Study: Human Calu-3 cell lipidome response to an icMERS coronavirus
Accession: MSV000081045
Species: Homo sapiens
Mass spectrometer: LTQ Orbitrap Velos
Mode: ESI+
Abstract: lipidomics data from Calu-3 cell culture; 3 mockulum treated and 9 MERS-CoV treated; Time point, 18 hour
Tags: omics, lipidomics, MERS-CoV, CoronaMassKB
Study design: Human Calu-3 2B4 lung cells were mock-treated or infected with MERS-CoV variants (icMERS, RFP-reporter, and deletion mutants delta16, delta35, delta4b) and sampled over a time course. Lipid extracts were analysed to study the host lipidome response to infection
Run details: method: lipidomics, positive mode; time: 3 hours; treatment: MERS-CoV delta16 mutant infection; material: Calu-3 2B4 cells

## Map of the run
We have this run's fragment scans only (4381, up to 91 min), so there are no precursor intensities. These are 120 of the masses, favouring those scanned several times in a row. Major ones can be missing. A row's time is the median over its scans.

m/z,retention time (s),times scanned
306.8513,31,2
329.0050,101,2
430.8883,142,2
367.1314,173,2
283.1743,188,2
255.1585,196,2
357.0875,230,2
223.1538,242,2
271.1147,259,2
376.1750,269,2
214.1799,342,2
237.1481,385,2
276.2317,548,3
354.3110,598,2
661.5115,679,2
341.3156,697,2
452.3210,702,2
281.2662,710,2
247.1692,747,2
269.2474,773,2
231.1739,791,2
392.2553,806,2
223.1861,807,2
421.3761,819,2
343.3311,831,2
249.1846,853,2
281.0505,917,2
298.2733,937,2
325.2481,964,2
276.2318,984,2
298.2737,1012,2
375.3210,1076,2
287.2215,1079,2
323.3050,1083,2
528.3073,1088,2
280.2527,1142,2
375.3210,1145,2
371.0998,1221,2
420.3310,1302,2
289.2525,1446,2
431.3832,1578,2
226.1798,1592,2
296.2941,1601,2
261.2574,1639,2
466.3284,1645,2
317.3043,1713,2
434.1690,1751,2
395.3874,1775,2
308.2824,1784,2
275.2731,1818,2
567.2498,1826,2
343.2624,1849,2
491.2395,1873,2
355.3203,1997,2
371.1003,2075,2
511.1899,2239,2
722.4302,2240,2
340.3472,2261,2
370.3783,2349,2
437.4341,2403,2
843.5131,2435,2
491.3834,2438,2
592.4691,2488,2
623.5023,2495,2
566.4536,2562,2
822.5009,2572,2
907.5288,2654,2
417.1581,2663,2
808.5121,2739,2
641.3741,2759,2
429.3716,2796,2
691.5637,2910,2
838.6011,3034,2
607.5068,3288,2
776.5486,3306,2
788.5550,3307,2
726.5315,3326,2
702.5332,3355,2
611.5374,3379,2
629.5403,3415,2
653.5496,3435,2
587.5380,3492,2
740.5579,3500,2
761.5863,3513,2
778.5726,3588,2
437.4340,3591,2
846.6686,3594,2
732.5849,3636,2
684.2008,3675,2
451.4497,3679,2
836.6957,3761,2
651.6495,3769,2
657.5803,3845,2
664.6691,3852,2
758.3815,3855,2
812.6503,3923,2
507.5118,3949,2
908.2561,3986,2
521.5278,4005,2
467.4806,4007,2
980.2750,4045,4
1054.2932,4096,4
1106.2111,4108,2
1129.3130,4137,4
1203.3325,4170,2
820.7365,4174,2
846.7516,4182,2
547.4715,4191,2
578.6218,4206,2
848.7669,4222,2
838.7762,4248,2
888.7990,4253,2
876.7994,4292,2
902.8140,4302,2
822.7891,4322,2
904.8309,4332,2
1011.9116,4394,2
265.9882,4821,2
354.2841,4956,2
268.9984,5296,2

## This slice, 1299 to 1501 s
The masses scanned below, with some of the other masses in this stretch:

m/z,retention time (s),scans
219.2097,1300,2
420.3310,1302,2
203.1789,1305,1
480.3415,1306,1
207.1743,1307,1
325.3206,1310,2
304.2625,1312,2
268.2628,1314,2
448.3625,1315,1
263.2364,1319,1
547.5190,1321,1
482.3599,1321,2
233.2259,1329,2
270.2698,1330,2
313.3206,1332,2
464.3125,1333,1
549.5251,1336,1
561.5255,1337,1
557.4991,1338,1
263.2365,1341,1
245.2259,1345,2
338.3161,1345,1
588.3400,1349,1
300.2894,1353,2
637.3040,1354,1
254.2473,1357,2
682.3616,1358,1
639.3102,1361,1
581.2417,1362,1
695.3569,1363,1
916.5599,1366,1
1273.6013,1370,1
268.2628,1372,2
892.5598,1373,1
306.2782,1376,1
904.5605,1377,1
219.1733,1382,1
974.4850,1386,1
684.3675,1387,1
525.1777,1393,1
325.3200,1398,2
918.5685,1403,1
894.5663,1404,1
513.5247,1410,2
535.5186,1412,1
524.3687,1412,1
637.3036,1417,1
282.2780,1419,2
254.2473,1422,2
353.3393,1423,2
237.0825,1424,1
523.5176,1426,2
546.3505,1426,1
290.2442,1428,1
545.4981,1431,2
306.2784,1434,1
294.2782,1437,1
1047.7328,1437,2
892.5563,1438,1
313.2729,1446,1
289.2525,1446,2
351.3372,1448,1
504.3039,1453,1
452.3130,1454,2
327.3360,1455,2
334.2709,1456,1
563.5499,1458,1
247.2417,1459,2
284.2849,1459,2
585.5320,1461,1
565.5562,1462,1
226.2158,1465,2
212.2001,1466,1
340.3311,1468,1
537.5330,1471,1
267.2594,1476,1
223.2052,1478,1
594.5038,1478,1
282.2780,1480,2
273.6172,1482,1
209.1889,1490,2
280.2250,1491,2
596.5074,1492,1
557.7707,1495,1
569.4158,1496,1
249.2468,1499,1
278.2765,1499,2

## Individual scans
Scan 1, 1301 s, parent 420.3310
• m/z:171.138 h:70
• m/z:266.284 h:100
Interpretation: Ion formula probably C22H46NO6+. Estimated probability 0.65.
Peak assignments: 171.138 C10H19O2+ | 266.284 C18H36N+

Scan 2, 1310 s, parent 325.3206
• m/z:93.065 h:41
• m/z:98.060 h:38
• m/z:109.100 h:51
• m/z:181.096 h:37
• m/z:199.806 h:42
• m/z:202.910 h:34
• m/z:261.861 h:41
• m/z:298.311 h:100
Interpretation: Ion formula probably C20H41N2O+.

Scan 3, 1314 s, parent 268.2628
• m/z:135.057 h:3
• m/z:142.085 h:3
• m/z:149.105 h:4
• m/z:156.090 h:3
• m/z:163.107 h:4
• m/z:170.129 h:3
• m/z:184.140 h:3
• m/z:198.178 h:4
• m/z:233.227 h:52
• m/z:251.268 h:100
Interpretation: Composition C17H34NO+; not identified further. A better scan would help confirm this. Much of the strong signal is not assigned to this ion.

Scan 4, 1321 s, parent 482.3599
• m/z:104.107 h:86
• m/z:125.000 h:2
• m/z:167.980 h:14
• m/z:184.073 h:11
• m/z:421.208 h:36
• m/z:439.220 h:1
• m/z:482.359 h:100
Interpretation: Likely the lipid LPC O-16:0 (C24H52NO6P, [M+H]+). Estimated probability 0.77.
Peak assignments: 104.107 C5H14NO+ | 184.073 C5H15NO4P+ | 482.359 C24H53NO6P+ (precursor)

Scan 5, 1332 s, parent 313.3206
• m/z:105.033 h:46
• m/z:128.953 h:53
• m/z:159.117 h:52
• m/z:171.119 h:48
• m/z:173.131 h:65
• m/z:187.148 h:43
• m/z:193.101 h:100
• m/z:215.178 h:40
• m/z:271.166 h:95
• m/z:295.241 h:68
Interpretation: Composition C19H41N2O+; not identified further. A better scan would help confirm this.

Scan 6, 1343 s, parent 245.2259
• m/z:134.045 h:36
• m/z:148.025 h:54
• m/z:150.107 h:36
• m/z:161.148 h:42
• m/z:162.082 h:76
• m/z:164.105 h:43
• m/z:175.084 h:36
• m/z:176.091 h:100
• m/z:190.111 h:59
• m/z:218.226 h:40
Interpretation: Composition C18H29+; not identified further. Another ion of the same compound would help confirm this. Much of the strong signal is not assigned to this ion.

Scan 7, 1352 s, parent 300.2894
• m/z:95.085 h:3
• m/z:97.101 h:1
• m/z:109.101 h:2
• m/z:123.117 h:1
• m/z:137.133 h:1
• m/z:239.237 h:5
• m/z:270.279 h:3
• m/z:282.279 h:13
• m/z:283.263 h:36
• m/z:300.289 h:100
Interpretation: [M+H]+ of C18H37NO2; probably Palmitoylethanolamide, CCCCCCCCCCCCCCCC(=O)NCCO or a near isomer. Estimated probability 0.74.
Peak assignments: 95.085 C7H11+ | 109.101 C8H13+ | 123.117 C9H15+ | 239.237 C16H31O+ (loss of C2H7NO) | 270.279 C17H36NO+ (loss of CH2O) | 282.279 C18H36NO+ (loss of H2O) | 283.263 C18H35O2+ (loss of NH3) | 300.289 C18H38NO2+ (precursor)

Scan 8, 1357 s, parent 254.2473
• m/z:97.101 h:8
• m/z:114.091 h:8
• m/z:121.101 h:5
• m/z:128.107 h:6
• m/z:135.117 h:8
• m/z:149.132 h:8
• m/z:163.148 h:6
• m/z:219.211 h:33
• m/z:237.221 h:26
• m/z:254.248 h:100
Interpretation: Likely formula C16H31NO ([M+H]+, ion C16H32NO+). Estimated probability 0.91.
Peak assignments: 97.101 C7H13+ | 114.091 C6H12NO+ | 121.101 C9H13+ | 128.107 C7H14NO+ | 135.117 C10H15+ | 219.211 C16H27+ (loss of H2O + NH3) | 237.221 C16H29O+ (loss of NH3) | 254.248 C16H32NO+ (precursor)

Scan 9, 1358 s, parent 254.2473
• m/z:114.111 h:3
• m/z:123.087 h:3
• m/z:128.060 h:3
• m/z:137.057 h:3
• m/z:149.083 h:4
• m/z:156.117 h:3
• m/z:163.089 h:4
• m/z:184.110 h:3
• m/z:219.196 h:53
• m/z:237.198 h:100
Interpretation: Composition C16H32NO+; not identified further. A better scan would help confirm this. Much of the strong signal is not assigned to this ion.

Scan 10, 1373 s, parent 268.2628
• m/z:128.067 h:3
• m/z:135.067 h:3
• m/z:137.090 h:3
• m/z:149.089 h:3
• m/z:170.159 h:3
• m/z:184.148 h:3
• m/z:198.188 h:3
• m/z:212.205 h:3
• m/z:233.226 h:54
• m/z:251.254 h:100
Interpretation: Ion formula probably C17H34NO+. Much of the strong signal is not assigned to this ion.

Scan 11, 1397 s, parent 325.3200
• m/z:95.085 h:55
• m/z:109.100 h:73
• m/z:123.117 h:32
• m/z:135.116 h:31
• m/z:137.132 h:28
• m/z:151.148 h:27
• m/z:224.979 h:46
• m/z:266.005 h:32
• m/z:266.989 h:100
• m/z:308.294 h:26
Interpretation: Ion formula probably C20H41N2O+. Estimated probability 0.79.
Peak assignments: 95.085 C7H11+ | 109.100 C8H13+ | 123.117 C9H15+ | 135.116 C10H15+ | 137.132 C10H17+ | 151.148 C11H19+ | 308.294 C20H38NO+ (loss of NH3)

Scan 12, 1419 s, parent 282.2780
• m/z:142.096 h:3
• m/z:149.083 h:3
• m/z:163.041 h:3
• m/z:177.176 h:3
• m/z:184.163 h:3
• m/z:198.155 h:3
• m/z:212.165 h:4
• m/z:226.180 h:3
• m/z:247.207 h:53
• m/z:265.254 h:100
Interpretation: Ion formula probably C18H36NO+.

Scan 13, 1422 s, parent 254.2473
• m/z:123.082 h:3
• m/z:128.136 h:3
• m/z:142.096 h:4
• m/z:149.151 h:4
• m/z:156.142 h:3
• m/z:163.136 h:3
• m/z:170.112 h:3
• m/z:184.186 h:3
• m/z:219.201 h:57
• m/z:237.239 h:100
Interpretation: Composition C16H32NO+; not identified further. A better scan would help confirm this. Much of the strong signal is not assigned to this ion.

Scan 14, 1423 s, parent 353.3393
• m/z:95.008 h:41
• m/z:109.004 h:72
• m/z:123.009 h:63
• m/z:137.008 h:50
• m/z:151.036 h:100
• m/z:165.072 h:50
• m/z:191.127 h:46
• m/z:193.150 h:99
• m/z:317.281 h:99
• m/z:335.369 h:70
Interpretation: Composition C23H45O2+; not identified further. A better scan would help confirm this. Much of the strong signal is not assigned to this ion.

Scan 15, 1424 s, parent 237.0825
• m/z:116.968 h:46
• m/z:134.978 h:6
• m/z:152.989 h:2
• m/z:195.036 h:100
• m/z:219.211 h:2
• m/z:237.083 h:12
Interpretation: Likely inorganic or metal-containing ion. Estimated probability 0.93.

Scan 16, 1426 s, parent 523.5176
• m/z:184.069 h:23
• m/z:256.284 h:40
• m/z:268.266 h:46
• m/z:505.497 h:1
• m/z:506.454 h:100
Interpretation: Composition C33H67N2O2+; not identified further. A better scan would help confirm this. Much of the strong signal is not assigned to this ion.

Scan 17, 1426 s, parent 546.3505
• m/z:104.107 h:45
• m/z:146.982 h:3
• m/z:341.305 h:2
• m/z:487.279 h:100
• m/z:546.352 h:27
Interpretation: Likely the lipid LPC 18:0 (C26H54NO7P, [M+Na]+). Estimated probability 0.70.
Peak assignments: 104.107 C5H14NO+ | 487.279 C23H45NaO7P+ (loss of C3H9N) | 546.352 C26H54NNaO7P+ (precursor)

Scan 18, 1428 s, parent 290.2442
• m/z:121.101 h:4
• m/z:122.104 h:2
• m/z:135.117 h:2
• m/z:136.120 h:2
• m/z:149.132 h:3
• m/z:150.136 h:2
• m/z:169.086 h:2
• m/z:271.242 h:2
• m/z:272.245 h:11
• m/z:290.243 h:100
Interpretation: Formula: undetermined. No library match.

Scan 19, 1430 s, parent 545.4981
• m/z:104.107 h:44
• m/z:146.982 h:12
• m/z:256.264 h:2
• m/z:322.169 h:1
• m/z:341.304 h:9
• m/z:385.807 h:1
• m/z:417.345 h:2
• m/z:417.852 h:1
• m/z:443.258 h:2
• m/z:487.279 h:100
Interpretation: Ion formula probably C33H66N2NaO2+. Another ion of the same compound would help confirm this. Much of the strong signal is not assigned to this ion.

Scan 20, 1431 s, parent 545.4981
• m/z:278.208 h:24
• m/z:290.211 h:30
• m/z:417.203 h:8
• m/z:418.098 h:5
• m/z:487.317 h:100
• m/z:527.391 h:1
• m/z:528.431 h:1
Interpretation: Ion formula probably C33H66N2NaO2+. Another ion of the same compound would help confirm this. Much of the strong signal is not assigned to this ion.

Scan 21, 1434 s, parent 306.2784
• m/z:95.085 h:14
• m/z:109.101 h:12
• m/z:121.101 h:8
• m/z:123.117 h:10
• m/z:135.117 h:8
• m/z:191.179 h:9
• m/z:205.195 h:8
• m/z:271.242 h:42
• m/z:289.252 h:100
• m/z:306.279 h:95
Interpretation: Composition C20H36NO+; not identified further. Estimated probability 1.00.
Peak assignments: 95.085 C7H11+ | 109.101 C8H13+ | 121.101 C9H13+ | 123.117 C9H15+ | 135.117 C10H15+ | 191.179 C14H23+ | 205.195 C15H25+ | 271.242 C20H31+ (loss of H2O + NH3) | 289.252 C20H33O+ (loss of NH3) | 306.279 C20H36NO+ (precursor)

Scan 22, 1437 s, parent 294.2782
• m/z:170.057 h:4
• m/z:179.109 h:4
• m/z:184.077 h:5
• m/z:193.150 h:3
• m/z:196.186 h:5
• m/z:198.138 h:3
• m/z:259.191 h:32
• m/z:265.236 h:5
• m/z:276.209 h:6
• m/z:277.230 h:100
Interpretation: Composition C19H36NO+; not identified further. A better scan would help confirm this.

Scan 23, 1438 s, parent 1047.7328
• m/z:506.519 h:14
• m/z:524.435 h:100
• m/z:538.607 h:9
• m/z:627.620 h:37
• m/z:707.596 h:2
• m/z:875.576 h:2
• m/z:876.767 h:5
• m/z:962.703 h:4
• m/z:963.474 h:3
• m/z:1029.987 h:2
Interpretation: Composition C52H109N2O14P2+; not identified further. A better scan would help confirm this. Much of the strong signal is not assigned to this ion.

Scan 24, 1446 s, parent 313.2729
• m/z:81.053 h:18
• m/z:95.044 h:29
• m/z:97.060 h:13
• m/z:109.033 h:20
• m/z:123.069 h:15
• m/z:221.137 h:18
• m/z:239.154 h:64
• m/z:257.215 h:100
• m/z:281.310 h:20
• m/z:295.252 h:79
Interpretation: Composition C19H37O3+; not identified further. A better scan would help confirm this.

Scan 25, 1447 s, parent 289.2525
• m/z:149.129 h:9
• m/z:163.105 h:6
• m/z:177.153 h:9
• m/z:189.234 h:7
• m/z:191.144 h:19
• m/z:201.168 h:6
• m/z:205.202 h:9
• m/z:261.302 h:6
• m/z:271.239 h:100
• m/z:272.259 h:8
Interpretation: Ion formula probably C20H33O+. A better scan would help confirm this.

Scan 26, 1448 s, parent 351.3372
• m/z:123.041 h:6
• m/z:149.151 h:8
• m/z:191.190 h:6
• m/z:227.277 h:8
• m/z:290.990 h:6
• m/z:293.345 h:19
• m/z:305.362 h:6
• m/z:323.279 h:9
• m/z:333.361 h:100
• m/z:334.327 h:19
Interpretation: Ion formula probably C22H43N2O+. A better scan would help confirm this.

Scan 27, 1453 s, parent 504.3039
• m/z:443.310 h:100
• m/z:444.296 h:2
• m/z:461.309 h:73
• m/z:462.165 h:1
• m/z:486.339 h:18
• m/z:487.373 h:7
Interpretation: Ion formula probably C23H48NNaO7P+. A better scan would help confirm this.

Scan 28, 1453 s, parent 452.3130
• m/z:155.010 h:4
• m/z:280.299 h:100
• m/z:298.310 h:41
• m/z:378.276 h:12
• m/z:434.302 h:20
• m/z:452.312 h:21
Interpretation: Tentatively the lipid LPE O-17:1 (C22H46NO6P, [M+H]+). Estimated probability 0.64.
Peak assignments: 155.010 C3H8O5P+ | 280.299 C19H38N+ | 298.310 C19H40NO+ | 378.276 C19H41NO4P+ (loss of C3H6O2) | 434.302 C22H45NO5P+ (loss of H2O) | 452.312 C22H47NO6P+ (precursor)

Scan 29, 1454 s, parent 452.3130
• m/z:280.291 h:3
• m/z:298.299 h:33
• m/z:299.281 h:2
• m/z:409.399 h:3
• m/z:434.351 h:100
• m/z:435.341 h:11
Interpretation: Composition C22H47NO6P+; not identified further. A better scan would help confirm this. Much of the strong signal is not assigned to this ion.

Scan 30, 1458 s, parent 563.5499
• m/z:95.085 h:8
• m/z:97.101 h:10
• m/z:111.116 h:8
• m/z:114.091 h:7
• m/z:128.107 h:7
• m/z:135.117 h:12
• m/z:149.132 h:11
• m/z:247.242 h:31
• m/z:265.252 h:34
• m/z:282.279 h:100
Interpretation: Composition C36H71N2O2+; not identified further. Estimated probability 1.00.
Peak assignments: 95.085 C7H11+ | 97.101 C7H13+ | 111.116 C8H15+ | 114.091 C6H12NO+ | 128.107 C7H14NO+ | 135.117 C10H15+ | 149.132 C11H17+ | 247.242 C18H31+ | 265.252 C18H33O+ | 282.279 C18H36NO+

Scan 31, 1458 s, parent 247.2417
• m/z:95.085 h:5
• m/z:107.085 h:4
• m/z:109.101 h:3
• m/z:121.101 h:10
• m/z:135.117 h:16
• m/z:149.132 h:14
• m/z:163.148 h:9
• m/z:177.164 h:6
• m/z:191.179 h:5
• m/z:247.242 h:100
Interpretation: Composition C18H31+; not identified further. Estimated probability 1.00.
Peak assignments: 95.085 C7H11+ | 107.085 C8H11+ | 109.101 C8H13+ | 121.101 C9H13+ | 135.117 C10H15+ | 149.132 C11H17+ (loss of C7H14) | 163.148 C12H19+ (loss of C6H12) | 177.164 C13H21+ (loss of C5H10) | 191.179 C14H23+ (loss of C4H8) | 247.242 C18H31+ (precursor)

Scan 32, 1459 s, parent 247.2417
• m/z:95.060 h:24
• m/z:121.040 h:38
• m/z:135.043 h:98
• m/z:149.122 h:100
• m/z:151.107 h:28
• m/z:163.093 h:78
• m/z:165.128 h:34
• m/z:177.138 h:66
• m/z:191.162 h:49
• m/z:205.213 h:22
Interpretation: Formula: undetermined. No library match.

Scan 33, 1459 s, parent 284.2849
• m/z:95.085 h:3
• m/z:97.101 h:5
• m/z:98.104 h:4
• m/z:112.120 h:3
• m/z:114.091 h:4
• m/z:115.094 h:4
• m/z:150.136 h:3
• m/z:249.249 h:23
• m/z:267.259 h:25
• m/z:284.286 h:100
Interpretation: Precursor loses NH3 to 267.259, H2O + NH3 to 249.249. Formula: undetermined. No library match.

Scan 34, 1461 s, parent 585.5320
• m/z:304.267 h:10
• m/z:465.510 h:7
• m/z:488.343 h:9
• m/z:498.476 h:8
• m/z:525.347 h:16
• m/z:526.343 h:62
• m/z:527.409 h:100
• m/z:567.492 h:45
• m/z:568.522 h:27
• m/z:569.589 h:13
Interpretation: Ion formula probably C36H70N2NaO2+. Another ion of the same compound would help confirm this. Much of the strong signal is not assigned to this ion.

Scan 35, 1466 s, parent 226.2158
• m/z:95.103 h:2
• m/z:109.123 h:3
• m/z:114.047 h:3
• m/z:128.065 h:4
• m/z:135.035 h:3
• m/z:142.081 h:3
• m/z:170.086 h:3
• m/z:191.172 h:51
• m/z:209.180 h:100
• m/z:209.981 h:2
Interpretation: Composition C14H28NO+; not identified further. A better scan would help confirm this. Much of the strong signal is not assigned to this ion.

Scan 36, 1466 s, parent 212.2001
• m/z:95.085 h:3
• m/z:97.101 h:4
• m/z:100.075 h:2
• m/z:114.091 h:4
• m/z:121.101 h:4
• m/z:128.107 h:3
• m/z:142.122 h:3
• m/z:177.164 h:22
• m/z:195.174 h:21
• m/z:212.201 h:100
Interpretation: Level 3: related to the [M+H]+ ion of delta-Tridecalactone, CCCCCCCCC1CCCC(=O)O1, with +HN -O (-0.9840 Da). That gives C13H25NO ([M+H]+). Most simply O replaced by NH (such as acid to amide), position undetermined. The formula is firmer than the structure.
Peak assignments: 95.085 C7H11+ | 97.101 C7H13+ | 100.075 C5H10NO+ | 114.091 C6H12NO+ (loss of C7H14) | 128.107 C7H14NO+ (loss of C6H12) | 142.122 C8H16NO+ (loss of C5H10) | 177.164 C13H21+ (loss of H2O + NH3) | 195.174 C13H23O+ (loss of NH3) | 212.201 C13H26NO+ (precursor)

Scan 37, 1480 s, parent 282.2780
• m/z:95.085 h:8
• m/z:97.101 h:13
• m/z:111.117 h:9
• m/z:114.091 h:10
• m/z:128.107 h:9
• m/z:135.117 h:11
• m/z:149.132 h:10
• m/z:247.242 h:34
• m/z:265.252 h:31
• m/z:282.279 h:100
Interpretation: Composition C18H36NO+; not identified further. Estimated probability 1.00.
Peak assignments: 95.085 C7H11+ | 97.101 C7H13+ | 111.117 C8H15+ | 114.091 C6H12NO+ | 128.107 C7H14NO+ | 135.117 C10H15+ | 149.132 C11H17+ | 247.242 C18H31+ (loss of H2O + NH3) | 265.252 C18H33O+ (loss of NH3) | 282.279 C18H36NO+ (precursor)

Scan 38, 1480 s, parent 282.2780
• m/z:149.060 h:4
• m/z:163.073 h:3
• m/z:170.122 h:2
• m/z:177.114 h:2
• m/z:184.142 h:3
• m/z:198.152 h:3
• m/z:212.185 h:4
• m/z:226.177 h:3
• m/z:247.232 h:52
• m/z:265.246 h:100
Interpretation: Ion formula probably C18H36NO+. Much of the strong signal is not assigned to this ion.

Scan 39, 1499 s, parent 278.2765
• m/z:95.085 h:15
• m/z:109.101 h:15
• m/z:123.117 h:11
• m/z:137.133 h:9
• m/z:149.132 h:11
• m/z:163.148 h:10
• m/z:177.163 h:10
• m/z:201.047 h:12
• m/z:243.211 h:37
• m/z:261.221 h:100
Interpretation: Formula: undetermined. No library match.

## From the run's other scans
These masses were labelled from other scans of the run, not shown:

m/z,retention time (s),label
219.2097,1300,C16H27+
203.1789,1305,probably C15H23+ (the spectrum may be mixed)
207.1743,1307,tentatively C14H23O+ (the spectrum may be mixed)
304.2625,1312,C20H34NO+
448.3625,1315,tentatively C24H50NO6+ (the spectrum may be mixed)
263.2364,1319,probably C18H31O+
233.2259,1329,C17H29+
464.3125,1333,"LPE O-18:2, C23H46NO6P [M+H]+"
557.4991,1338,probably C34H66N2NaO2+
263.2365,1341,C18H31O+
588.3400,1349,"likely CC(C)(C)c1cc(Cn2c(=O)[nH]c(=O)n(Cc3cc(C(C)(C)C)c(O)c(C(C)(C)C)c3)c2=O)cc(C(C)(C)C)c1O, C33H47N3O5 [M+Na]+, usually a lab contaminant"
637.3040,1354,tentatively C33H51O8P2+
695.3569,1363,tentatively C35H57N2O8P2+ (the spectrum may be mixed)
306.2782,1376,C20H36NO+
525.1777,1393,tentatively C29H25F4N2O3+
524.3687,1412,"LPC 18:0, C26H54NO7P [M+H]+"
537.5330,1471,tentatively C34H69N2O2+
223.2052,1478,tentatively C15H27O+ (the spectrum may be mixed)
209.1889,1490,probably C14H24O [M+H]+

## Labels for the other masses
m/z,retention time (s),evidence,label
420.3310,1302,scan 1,tentatively C22H46NO6+
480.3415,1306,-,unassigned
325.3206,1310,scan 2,tentatively C20H41N2O+
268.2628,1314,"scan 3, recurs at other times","probably C17H34NO+ (the spectrum may be mixed) (perhaps background, or a peak's tail)"
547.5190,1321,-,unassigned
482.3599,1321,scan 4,"likely LPC O-16:0, C24H52NO6P [M+H]+"
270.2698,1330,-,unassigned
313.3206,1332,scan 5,probably C19H41N2O+
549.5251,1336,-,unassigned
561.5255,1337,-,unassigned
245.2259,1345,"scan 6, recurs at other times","probably C18H29+ (the spectrum may be mixed) (perhaps background, or a peak's tail)"
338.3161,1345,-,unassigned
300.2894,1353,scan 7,"likely Palmitoylethanolamide or an isomer, C18H37NO2 [M+H]+"
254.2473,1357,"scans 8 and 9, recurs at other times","probably C16H31NO [M+H]+ (perhaps background, or a peak's tail)"
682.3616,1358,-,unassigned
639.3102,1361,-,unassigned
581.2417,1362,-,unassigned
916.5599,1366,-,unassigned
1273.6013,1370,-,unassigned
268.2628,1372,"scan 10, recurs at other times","tentatively C17H34NO+ (the spectrum may be mixed) (perhaps background, or a peak's tail)"
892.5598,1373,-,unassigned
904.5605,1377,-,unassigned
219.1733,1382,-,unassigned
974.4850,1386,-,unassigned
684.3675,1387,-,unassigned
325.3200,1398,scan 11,tentatively C20H41N2O+
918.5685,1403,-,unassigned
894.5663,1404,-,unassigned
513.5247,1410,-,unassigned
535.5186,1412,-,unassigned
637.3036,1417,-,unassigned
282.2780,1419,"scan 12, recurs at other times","tentatively C18H36NO+ (perhaps background, or a peak's tail)"
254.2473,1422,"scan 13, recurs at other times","probably C16H32NO+ (the spectrum may be mixed) (perhaps background, or a peak's tail)"
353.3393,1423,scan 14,probably C23H45O2+ (the spectrum may be mixed)
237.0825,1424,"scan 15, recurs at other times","probably an inorganic or metal-containing ion (perhaps background, or a peak's tail)"
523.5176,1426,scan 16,probably C33H67N2O2+ (the spectrum may be mixed)
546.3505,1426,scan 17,"likely LPC 18:0, C26H54NO7P [M+Na]+"
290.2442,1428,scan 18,unassigned
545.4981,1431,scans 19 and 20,tentatively C33H66N2NaO2+ (the spectrum may be mixed)
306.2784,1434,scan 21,C20H36NO+
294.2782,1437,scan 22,probably C19H36NO+
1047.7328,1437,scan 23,probably C52H109N2O14P2+ (the spectrum may be mixed)
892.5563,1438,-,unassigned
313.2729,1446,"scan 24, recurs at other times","probably C19H37O3+ (perhaps background, or a peak's tail)"
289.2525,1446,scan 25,tentatively C20H33O+
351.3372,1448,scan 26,tentatively C22H43N2O+
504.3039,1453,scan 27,tentatively C23H48NNaO7P+
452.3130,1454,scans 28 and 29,"tentatively LPE O-17:1, C22H46NO6P [M+H]+"
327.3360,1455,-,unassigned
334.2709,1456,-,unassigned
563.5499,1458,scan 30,C36H71N2O2+
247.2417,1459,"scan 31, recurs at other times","C18H31+ (perhaps background, or a peak's tail)"
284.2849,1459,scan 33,unassigned
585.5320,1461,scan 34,tentatively C36H70N2NaO2+ (the spectrum may be mixed)
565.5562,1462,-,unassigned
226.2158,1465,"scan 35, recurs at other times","probably C14H28NO+ (the spectrum may be mixed) (perhaps background, or a peak's tail)"
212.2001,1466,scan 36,probably C13H25NO [M+H]+
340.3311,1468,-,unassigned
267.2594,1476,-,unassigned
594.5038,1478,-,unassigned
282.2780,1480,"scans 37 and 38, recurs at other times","C18H36NO+ (perhaps background, or a peak's tail)"
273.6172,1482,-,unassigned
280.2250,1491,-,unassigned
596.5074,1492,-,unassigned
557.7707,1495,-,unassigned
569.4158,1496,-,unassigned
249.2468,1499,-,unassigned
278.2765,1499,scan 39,unassigned